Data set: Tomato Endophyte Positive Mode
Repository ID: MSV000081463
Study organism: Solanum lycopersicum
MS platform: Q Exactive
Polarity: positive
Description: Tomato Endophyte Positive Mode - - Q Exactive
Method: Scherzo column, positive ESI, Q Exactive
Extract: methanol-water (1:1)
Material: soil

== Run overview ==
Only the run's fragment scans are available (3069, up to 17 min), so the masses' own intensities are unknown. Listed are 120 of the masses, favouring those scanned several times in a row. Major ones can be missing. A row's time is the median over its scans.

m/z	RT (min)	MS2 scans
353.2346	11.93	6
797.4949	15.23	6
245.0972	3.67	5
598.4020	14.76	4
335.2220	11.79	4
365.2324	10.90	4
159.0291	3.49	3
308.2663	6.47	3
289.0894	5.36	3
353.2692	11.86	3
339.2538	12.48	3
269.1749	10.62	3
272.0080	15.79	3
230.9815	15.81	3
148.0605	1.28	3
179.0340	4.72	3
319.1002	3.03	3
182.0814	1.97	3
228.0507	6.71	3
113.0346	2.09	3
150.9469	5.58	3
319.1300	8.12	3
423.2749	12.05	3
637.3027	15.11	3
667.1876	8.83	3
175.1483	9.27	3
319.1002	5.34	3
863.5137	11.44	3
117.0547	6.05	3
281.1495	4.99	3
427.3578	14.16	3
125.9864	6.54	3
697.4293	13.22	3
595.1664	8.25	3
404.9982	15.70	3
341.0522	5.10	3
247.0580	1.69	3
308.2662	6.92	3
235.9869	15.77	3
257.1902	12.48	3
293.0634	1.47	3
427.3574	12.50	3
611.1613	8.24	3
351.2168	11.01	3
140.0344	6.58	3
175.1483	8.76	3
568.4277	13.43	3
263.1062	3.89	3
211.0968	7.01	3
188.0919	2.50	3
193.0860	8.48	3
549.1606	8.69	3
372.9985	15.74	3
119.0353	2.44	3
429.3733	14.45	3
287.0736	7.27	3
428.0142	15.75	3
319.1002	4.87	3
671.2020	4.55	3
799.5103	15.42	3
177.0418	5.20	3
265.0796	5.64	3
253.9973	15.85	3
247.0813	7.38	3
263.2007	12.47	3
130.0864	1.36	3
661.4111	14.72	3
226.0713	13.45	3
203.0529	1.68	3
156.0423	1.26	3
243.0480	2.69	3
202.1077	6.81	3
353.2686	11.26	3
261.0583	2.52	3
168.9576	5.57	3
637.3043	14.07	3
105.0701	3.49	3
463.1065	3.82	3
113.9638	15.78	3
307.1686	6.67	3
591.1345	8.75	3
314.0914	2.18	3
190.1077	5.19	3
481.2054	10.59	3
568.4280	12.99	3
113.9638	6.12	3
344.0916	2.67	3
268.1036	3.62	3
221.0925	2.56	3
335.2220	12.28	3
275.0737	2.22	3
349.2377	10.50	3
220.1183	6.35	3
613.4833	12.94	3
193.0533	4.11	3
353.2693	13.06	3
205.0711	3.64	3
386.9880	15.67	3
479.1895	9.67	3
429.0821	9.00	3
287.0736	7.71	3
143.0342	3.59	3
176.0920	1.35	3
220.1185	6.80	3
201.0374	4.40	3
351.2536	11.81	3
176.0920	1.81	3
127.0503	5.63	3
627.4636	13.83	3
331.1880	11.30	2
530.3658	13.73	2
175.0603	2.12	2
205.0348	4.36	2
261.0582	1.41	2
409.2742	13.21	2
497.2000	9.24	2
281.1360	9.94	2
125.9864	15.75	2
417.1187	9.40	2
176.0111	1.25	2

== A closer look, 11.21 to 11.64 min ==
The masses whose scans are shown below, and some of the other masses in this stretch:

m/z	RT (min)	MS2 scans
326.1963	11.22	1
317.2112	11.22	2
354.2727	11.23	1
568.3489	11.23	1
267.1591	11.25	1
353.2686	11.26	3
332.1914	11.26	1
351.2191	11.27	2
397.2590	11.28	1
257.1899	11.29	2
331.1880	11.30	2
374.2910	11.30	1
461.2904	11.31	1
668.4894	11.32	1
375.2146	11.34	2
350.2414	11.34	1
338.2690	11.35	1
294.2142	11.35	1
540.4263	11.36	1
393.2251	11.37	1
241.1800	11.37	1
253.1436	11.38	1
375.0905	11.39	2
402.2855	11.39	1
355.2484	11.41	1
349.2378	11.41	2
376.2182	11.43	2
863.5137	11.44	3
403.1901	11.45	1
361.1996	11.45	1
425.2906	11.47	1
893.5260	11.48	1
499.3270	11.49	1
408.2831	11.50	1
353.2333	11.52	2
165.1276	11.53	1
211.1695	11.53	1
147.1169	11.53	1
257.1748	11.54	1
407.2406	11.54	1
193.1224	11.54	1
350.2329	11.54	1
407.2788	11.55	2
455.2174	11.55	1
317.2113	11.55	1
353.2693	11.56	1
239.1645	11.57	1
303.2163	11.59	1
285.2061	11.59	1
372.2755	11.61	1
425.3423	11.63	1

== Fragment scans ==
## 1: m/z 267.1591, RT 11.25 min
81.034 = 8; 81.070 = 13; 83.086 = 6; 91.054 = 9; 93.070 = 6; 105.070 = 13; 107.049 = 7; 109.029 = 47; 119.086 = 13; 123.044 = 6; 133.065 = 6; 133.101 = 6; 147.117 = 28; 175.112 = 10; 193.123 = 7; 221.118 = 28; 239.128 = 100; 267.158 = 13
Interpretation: Ion C15H23O4+, likely [M+H]+ of C15H22O4; structure open. Estimated probability 0.99. Likely class: Fatty Acyls.
Candidates for C15H22O4 [M+H]+, with the chance of each: CCOC(=O)CCCCCCCc1ccc(C=O)o1 (in silico): 0.15; other: 0.85
Annotated peaks: 81.034 = C5H5O+; 81.070 = C6H9+; 83.086 = C6H11+; 91.054 = C7H7+; 93.070 = C7H9+; 105.070 = C8H9+; 107.049 = C7H7O+; 109.029 = C6H5O2+; 119.086 = C9H11+; 123.044 = C7H7O2+; 133.065 = C9H9O+; 133.101 = C10H13+; 147.117 = C11H15+; 175.112 = C12H15O+; 193.123 = C12H17O2+; 221.118 = C13H17O3+; 239.128 = C13H19O4+; 267.158 = C15H23O4+ precursor

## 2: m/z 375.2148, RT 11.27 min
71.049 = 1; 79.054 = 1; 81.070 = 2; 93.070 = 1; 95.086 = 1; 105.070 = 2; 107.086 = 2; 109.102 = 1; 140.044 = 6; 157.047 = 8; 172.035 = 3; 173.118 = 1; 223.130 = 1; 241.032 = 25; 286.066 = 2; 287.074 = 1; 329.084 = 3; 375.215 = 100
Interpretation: Ion C20H32NaO5+, likely [M+Na]+ of C20H32O5; structure open.

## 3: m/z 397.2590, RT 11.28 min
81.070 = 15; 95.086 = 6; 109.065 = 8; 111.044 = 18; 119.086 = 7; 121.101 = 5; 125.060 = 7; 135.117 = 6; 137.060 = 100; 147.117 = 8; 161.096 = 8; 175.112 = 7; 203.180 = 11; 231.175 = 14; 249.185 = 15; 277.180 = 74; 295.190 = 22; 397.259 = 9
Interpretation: Ion C22H37O6+, likely [M+H]+ of C22H36O6; structure open. Estimated probability 0.80.
Annotated peaks: 81.070 = C6H9+; 95.086 = C7H11+; 109.065 = C7H9O+; 111.044 = C6H7O2+; 119.086 = C9H11+; 121.101 = C9H13+; 125.060 = C7H9O2+; 135.117 = C10H15+; 137.060 = C8H9O2+; 147.117 = C11H15+; 161.096 = C11H13O+; 175.112 = C12H15O+; 203.180 = C15H23+; 231.175 = C16H23O+; 249.185 = C16H25O2+; 277.180 = C17H25O3+; 295.190 = C17H27O4+; 397.259 = C22H37O6+ precursor

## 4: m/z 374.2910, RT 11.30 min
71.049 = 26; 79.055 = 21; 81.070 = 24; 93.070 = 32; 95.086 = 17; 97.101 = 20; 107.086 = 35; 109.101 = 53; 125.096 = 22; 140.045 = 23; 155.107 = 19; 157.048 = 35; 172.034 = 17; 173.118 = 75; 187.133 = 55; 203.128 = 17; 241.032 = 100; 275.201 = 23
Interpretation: Ion C20H40NO5+, likely [M+NH4]+ of C20H36O5; structure open. Estimated probability 0.93.
Annotated peaks: 71.049 = C4H7O+; 79.055 = C6H7+; 81.070 = C6H9+; 93.070 = C7H9+; 95.086 = C7H11+; 97.101 = C7H13+; 107.086 = C8H11+; 109.101 = C8H13+; 125.096 = C8H13O+; 155.107 = C9H15O2+; 173.118 = C9H17O3+; 187.133 = C10H19O3+; 203.128 = C10H19O4+; 275.201 = C18H27O2+

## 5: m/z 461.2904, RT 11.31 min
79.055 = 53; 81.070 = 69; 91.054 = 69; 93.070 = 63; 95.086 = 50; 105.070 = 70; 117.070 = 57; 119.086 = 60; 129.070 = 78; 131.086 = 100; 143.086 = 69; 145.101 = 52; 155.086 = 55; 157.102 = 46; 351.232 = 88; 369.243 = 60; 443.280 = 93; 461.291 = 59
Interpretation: Ion formula probably C27H41O6+. Estimated probability 0.78.
Annotated peaks: 79.055 = C6H7+; 81.070 = C6H9+; 91.054 = C7H7+; 93.070 = C7H9+; 95.086 = C7H11+; 105.070 = C8H9+; 117.070 = C9H9+; 119.086 = C9H11+; 129.070 = C10H9+; 131.086 = C10H11+; 143.086 = C11H11+; 145.101 = C11H13+; 155.086 = C12H11+; 157.102 = C12H13+; 351.232 = C24H31O2+; 369.243 = C24H33O3+; 443.280 = C27H39O5+; 461.291 = C27H41O6+ precursor

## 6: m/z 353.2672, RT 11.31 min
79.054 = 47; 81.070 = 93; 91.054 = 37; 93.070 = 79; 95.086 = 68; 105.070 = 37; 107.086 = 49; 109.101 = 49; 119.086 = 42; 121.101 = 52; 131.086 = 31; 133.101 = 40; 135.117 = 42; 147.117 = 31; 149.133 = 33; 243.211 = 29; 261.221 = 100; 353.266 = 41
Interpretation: Tentatively the lipid MG 18:3 (C21H36O4, [M+H]+). Estimated probability 0.56.
Annotated peaks: 79.054 = C6H7+; 81.070 = C6H9+; 91.054 = C7H7+; 93.070 = C7H9+; 95.086 = C7H11+; 105.070 = C8H9+; 107.086 = C8H11+; 109.101 = C8H13+; 119.086 = C9H11+; 121.101 = C9H13+; 131.086 = C10H11+; 133.101 = C10H13+; 135.117 = C10H15+; 147.117 = C11H15+; 149.133 = C11H17+; 243.211 = C18H27+; 261.221 = C18H29O+; 353.266 = C21H37O4+ precursor

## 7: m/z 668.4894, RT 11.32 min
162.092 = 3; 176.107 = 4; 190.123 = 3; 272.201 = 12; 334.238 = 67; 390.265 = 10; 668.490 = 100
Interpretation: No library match. Formula candidates: C41H66NO6+, score 0.79. If C41H66NO6+: fragment formulas: 390.265 C23H36NO4+, 334.238 C20H32NO3+, 272.201 C18H26NO+, 190.123 C12H16NO+, 176.107 C11H14NO+, 162.092 C10H12NO+.

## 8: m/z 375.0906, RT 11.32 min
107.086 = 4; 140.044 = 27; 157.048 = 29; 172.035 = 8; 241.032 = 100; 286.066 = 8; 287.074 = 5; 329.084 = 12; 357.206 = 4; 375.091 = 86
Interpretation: Ion C13H20NaO11+, likely [M+Na]+ of C13H20O11; structure open. Estimated probability 0.81.
Annotated peaks: 107.086 = C8H11+; 157.048 = C5H10NaO4+; 241.032 = C8H10NaO7+; 287.074 = C10H16NaO8+; 329.084 = C12H18NaO9+; 375.091 = C13H20NaO11+ precursor

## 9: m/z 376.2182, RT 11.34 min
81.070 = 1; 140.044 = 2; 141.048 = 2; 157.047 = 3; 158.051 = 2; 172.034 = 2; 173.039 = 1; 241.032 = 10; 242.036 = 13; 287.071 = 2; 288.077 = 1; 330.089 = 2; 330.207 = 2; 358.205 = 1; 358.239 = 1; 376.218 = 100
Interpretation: Ion formula probably C20H32NaO5+. What was isolated is the M+1 isotope of that ion.

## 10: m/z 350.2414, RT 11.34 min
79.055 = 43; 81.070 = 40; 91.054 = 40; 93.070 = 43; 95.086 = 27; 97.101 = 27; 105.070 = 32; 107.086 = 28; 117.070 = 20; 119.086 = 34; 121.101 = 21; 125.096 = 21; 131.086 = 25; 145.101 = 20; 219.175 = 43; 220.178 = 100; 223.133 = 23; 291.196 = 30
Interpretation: Ion formula probably C21H33O4+. What was isolated is the M+1 isotope of that ion. Estimated probability 0.58.

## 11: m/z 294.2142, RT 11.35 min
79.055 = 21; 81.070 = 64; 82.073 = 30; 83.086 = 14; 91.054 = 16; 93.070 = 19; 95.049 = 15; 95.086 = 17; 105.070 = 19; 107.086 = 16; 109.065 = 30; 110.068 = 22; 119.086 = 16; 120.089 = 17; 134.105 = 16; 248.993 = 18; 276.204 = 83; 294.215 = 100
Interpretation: The ion is C18H29O3+. What was isolated is the M+1 isotope of that ion.

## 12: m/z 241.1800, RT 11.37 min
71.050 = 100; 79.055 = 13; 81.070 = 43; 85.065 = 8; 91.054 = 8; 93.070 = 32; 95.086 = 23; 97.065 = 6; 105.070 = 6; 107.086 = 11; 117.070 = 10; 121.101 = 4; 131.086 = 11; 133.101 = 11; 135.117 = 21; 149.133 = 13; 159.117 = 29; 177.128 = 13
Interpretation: Ion C14H25O3+, likely [M+H]+ of C14H24O3; structure open. Estimated probability 0.87.
Candidates for C14H24O3 [M+H]+, with the chance of each: methyl 12-methoxydodeca-9,11-dienoate, COC=CC=CCCCCCCCC(=O)OC: 0.21; other: 0.79
Annotated peaks: 71.050 = C4H7O+; 79.055 = C6H7+; 81.070 = C6H9+; 85.065 = C5H9O+; 91.054 = C7H7+; 93.070 = C7H9+; 95.086 = C7H11+; 97.065 = C6H9O+; 105.070 = C8H9+; 107.086 = C8H11+; 117.070 = C9H9+; 121.101 = C9H13+; 131.086 = C10H11+; 135.117 = C10H15+; 149.133 = C11H17+; 159.117 = C12H15+; 177.128 = C12H17O+

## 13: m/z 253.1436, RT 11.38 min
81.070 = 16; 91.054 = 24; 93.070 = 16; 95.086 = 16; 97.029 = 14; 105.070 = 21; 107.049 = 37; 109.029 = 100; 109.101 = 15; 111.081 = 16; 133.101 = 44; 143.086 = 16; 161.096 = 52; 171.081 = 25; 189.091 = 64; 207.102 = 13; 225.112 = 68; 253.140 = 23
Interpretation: Ion C14H21O4+, likely [M+H]+ of C14H20O4; structure open. Estimated probability 0.79.
Candidates for C14H20O4 [M+H]+, with the chance of each: ethyl 7-(3,5-dioxocyclopenten-1-yl)heptanoate, CCOC(=O)CCCCCCC1=CC(=O)CC1=O: 0.08; CCOC(=O)CCCCCCC1C(=O)C=CC1=O (in silico): 0.08; other: 0.84
Annotated peaks: 81.070 = C6H9+; 91.054 = C7H7+; 93.070 = C7H9+; 95.086 = C7H11+; 97.029 = C5H5O2+; 105.070 = C8H9+; 107.049 = C7H7O+; 109.029 = C6H5O2+; 109.101 = C8H13+; 111.081 = C7H11O+; 133.101 = C10H13+; 143.086 = C11H11+; 161.096 = C11H13O+; 171.081 = C12H11O+; 189.091 = C12H13O2+; 207.102 = C12H15O3+; 225.112 = C12H17O4+

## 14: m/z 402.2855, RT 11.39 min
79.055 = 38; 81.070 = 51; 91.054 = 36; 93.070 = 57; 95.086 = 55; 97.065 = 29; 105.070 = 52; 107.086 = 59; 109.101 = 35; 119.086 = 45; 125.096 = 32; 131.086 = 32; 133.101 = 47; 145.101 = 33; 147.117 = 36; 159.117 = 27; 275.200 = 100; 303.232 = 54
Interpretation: Tentatively the lipid MG 18:3;O2 (C21H36O6, [M+NH4]+). Estimated probability 0.54.
Annotated peaks: 79.055 = C6H7+; 81.070 = C6H9+; 91.054 = C7H7+; 93.070 = C7H9+; 95.086 = C7H11+; 97.065 = C6H9O+; 105.070 = C8H9+; 107.086 = C8H11+; 109.101 = C8H13+; 119.086 = C9H11+; 125.096 = C8H13O+; 131.086 = C10H11+; 133.101 = C10H13+; 145.101 = C11H13+; 147.117 = C11H15+; 159.117 = C12H15+; 275.200 = C18H27O2+; 303.232 = C20H31O2+

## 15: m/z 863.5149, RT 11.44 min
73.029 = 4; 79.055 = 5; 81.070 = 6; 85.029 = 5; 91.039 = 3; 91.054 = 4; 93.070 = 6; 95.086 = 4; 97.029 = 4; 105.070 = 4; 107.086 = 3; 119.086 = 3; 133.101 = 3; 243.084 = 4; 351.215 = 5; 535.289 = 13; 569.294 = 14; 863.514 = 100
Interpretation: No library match. No confident formula. Low-mass fragments fit 133.101 C10H13+, 119.086 C9H11+, 107.086 C8H11+, 105.070 C8H9+, 97.029 C5H5O2+, 95.086 C7H11+, 93.070 C7H9+, 91.054 C7H7+, 91.039 C3H7O3+, 85.029 C4H5O2+, 81.070 C6H9+, 79.055 C6H7+, 73.029 C3H5O2+. Often a marker: 91.054 (benzyl or tropylium); isomers are possible.

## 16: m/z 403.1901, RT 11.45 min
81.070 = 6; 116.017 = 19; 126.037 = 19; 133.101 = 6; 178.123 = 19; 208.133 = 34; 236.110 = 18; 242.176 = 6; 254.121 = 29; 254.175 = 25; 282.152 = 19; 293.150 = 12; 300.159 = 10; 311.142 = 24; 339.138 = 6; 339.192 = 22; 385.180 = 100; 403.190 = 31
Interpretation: Ion C18H31N2O6S+, likely [M+H]+ of C18H30N2O6S; structure open. Estimated probability 0.80.
Annotated peaks: 81.070 = C6H9+; 116.017 = C4H6NOS+; 126.037 = C6H8NS+; 133.101 = C10H13+; 178.123 = C11H16NO+; 208.133 = C12H18NO2+; 236.110 = C13H18NOS+; 242.176 = C13H24NO3+; 254.121 = C13H20NO2S+; 254.175 = C14H24NO3+; 282.152 = C15H24NO2S+; 293.150 = C15H21N2O4+; 300.159 = C18H22NO3+; 311.142 = C15H23N2O3S+; 339.138 = C16H23N2O4S+; 339.192 = C17H27N2O5+; 385.180 = C18H29N2O5S+; 403.190 = C18H31N2O6S+ precursor

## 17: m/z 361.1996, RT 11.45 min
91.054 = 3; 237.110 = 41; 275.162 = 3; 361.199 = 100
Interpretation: Ion C19H30NaO5+, likely [M+Na]+ of C19H30O5; structure open. This scan alone may not settle the call. Estimated probability 0.85.
Annotated peaks: 91.054 = C7H7+; 237.110 = C11H18NaO4+; 275.162 = C15H24NaO3+; 361.199 = C19H30NaO5+ precursor

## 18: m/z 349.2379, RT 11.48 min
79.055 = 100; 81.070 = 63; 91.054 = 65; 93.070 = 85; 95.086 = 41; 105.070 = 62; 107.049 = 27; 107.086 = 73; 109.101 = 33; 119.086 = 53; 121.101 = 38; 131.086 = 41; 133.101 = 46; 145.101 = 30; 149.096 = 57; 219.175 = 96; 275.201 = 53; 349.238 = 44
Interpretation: Comes out with scan 14, and the two masses fit one molecule, C21H36O6, as [M+NH4]+ there and [M+H-2H2O]+ here. Without that clue: Tentatively the lipid MG 18:4;O (C21H34O5, [M+H-H2O]+). Estimated probability 0.58.
Annotated peaks: 79.055 = C6H7+; 81.070 = C6H9+; 91.054 = C7H7+; 93.070 = C7H9+; 95.086 = C7H11+; 105.070 = C8H9+; 107.049 = C7H7O+; 107.086 = C8H11+; 109.101 = C8H13+; 119.086 = C9H11+; 121.101 = C9H13+; 131.086 = C10H11+; 133.101 = C10H13+; 145.101 = C11H13+; 149.096 = C10H13O+; 219.175 = C15H23O+; 275.201 = C18H27O2+; 349.238 = C21H33O4+ precursor

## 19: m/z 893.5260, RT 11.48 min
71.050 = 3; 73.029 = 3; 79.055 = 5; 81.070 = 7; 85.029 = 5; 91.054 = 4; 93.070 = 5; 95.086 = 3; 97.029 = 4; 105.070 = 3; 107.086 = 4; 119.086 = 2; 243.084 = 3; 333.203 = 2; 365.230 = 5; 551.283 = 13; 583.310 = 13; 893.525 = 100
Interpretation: Ion C46H78NaO15+, likely [M+Na]+ of C46H78O15; structure open. Estimated probability 0.77.
Annotated peaks: 71.050 = C4H7O+; 73.029 = C3H5O2+; 79.055 = C6H7+; 81.070 = C6H9+; 85.029 = C4H5O2+; 91.054 = C7H7+; 93.070 = C7H9+; 95.086 = C7H11+; 97.029 = C5H5O2+; 105.070 = C8H9+; 107.086 = C8H11+; 119.086 = C9H11+; 243.084 = C9H16NaO6+; 333.203 = C18H30NaO4+; 365.230 = C19H34NaO5+; 893.525 = C46H78NaO15+ precursor

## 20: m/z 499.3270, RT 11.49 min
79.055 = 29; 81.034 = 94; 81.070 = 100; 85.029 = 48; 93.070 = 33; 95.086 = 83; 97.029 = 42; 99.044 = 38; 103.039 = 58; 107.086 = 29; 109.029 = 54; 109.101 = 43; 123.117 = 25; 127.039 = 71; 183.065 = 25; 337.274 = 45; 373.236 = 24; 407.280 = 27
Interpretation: Ion formula probably C27H47O8+. Estimated probability 0.77.
Annotated peaks: 79.055 = C6H7+; 81.034 = C5H5O+; 81.070 = C6H9+; 85.029 = C4H5O2+; 93.070 = C7H9+; 95.086 = C7H11+; 97.029 = C5H5O2+; 99.044 = C5H7O2+; 103.039 = C4H7O3+; 107.086 = C8H11+; 109.029 = C6H5O2+; 109.101 = C8H13+; 123.117 = C9H15+; 127.039 = C6H7O3+; 183.065 = C9H11O4+; 337.274 = C21H37O3+; 407.280 = C24H39O5+

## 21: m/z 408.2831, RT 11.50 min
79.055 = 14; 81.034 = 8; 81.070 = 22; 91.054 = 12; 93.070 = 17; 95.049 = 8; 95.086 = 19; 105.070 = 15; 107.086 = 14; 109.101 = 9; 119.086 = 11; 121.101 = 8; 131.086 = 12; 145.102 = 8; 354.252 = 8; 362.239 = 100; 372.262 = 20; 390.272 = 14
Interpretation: The ion is C24H39O5+. What was isolated is the M+1 isotope of that ion. Estimated probability 0.95.

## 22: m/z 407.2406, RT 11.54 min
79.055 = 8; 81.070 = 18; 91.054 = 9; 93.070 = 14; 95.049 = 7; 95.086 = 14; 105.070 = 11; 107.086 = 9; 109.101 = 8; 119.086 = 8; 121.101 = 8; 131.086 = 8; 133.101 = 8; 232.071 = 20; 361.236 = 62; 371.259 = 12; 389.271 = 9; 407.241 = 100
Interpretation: Ion C21H36NaO6+, likely [M+Na]+ of C21H36O6; structure open. Estimated probability 0.89.
Annotated peaks: 79.055 = C6H7+; 81.070 = C6H9+; 91.054 = C7H7+; 93.070 = C7H9+; 95.049 = C6H7O+; 95.086 = C7H11+; 105.070 = C8H9+; 107.086 = C8H11+; 109.101 = C8H13+; 119.086 = C9H11+; 121.101 = C9H13+; 131.086 = C10H11+; 133.101 = C10H13+; 361.236 = C20H34NaO4+; 407.241 = C21H36NaO6+ precursor

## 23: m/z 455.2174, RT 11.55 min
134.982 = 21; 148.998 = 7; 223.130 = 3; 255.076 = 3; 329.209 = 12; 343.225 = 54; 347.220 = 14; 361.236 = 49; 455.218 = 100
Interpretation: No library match. Formula candidates: C21H37NaO7P+, score 0.48.

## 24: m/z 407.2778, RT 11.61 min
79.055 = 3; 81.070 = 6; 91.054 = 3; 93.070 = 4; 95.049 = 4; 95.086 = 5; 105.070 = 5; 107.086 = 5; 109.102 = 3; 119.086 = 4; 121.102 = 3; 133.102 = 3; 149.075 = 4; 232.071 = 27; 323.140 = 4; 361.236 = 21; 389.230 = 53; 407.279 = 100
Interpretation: The ion is C24H39O5+. This scan alone may not settle the call.

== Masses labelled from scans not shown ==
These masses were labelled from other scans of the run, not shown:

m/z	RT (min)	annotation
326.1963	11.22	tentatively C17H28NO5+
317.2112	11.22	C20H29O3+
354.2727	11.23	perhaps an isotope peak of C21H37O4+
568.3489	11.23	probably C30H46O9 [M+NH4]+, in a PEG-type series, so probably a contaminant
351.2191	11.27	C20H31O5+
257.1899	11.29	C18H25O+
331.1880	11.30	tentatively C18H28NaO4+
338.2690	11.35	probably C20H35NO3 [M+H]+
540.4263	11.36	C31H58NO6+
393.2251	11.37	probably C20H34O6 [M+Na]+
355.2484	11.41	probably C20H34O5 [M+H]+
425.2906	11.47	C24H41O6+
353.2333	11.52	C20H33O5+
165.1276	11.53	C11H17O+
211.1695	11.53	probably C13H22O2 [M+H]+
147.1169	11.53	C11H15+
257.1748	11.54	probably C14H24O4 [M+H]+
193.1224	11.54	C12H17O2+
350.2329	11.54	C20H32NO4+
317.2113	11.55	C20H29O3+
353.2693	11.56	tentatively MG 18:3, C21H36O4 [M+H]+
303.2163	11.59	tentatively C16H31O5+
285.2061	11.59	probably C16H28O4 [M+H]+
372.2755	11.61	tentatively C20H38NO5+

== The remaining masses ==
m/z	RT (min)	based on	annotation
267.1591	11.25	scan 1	probably C15H22O4 [M+H]+
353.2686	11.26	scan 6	tentatively MG 18:3, C21H36O4 [M+H]+
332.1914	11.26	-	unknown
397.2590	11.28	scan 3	probably C22H36O6 [M+H]+
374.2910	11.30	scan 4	probably C20H36O5 [M+NH4]+
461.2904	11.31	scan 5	tentatively C27H41O6+
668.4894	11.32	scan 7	unknown
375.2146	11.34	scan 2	probably C20H32O5 [M+Na]+
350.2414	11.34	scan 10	perhaps an isotope peak of C21H33O4+
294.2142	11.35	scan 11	perhaps an isotope peak of C18H29O3+
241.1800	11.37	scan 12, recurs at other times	probably C14H24O3 [M+H]+ (perhaps background, or a peak's tail)
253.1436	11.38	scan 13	probably C14H20O4 [M+H]+
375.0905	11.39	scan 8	probably C13H20O11 [M+Na]+
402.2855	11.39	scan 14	tentatively MG 18:3;O2, C21H36O6 [M+NH4]+
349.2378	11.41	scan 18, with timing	tentatively MG 18:4;O, C21H34O5 [M+H-H2O]+, though it may just be [M+H-2H2O]+ of the molecule that gives 402.2855 (tentatively MG 18:3;O2)
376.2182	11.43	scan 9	perhaps an isotope peak of C20H32NaO5+
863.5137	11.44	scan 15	unknown
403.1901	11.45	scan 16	probably C18H30N2O6S [M+H]+
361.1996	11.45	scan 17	probably C19H30O5 [M+Na]+
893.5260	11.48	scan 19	probably C46H78O15 [M+Na]+
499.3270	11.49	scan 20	tentatively C27H47O8+
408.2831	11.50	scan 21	perhaps an isotope peak of C24H39O5+
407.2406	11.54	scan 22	probably C21H36O6 [M+Na]+
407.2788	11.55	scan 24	probably C24H39O5+
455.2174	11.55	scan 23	unknown
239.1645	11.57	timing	probably [M+H-H2O]+ of the molecule that gives 257.1748 (C14H24O4)
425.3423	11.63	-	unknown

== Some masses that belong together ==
- At 11.54 min, 2 masses probably come from one molecule, C14H24O4: 257.1748 [M+H]+ and 239.1645 [M+H-H2O]+.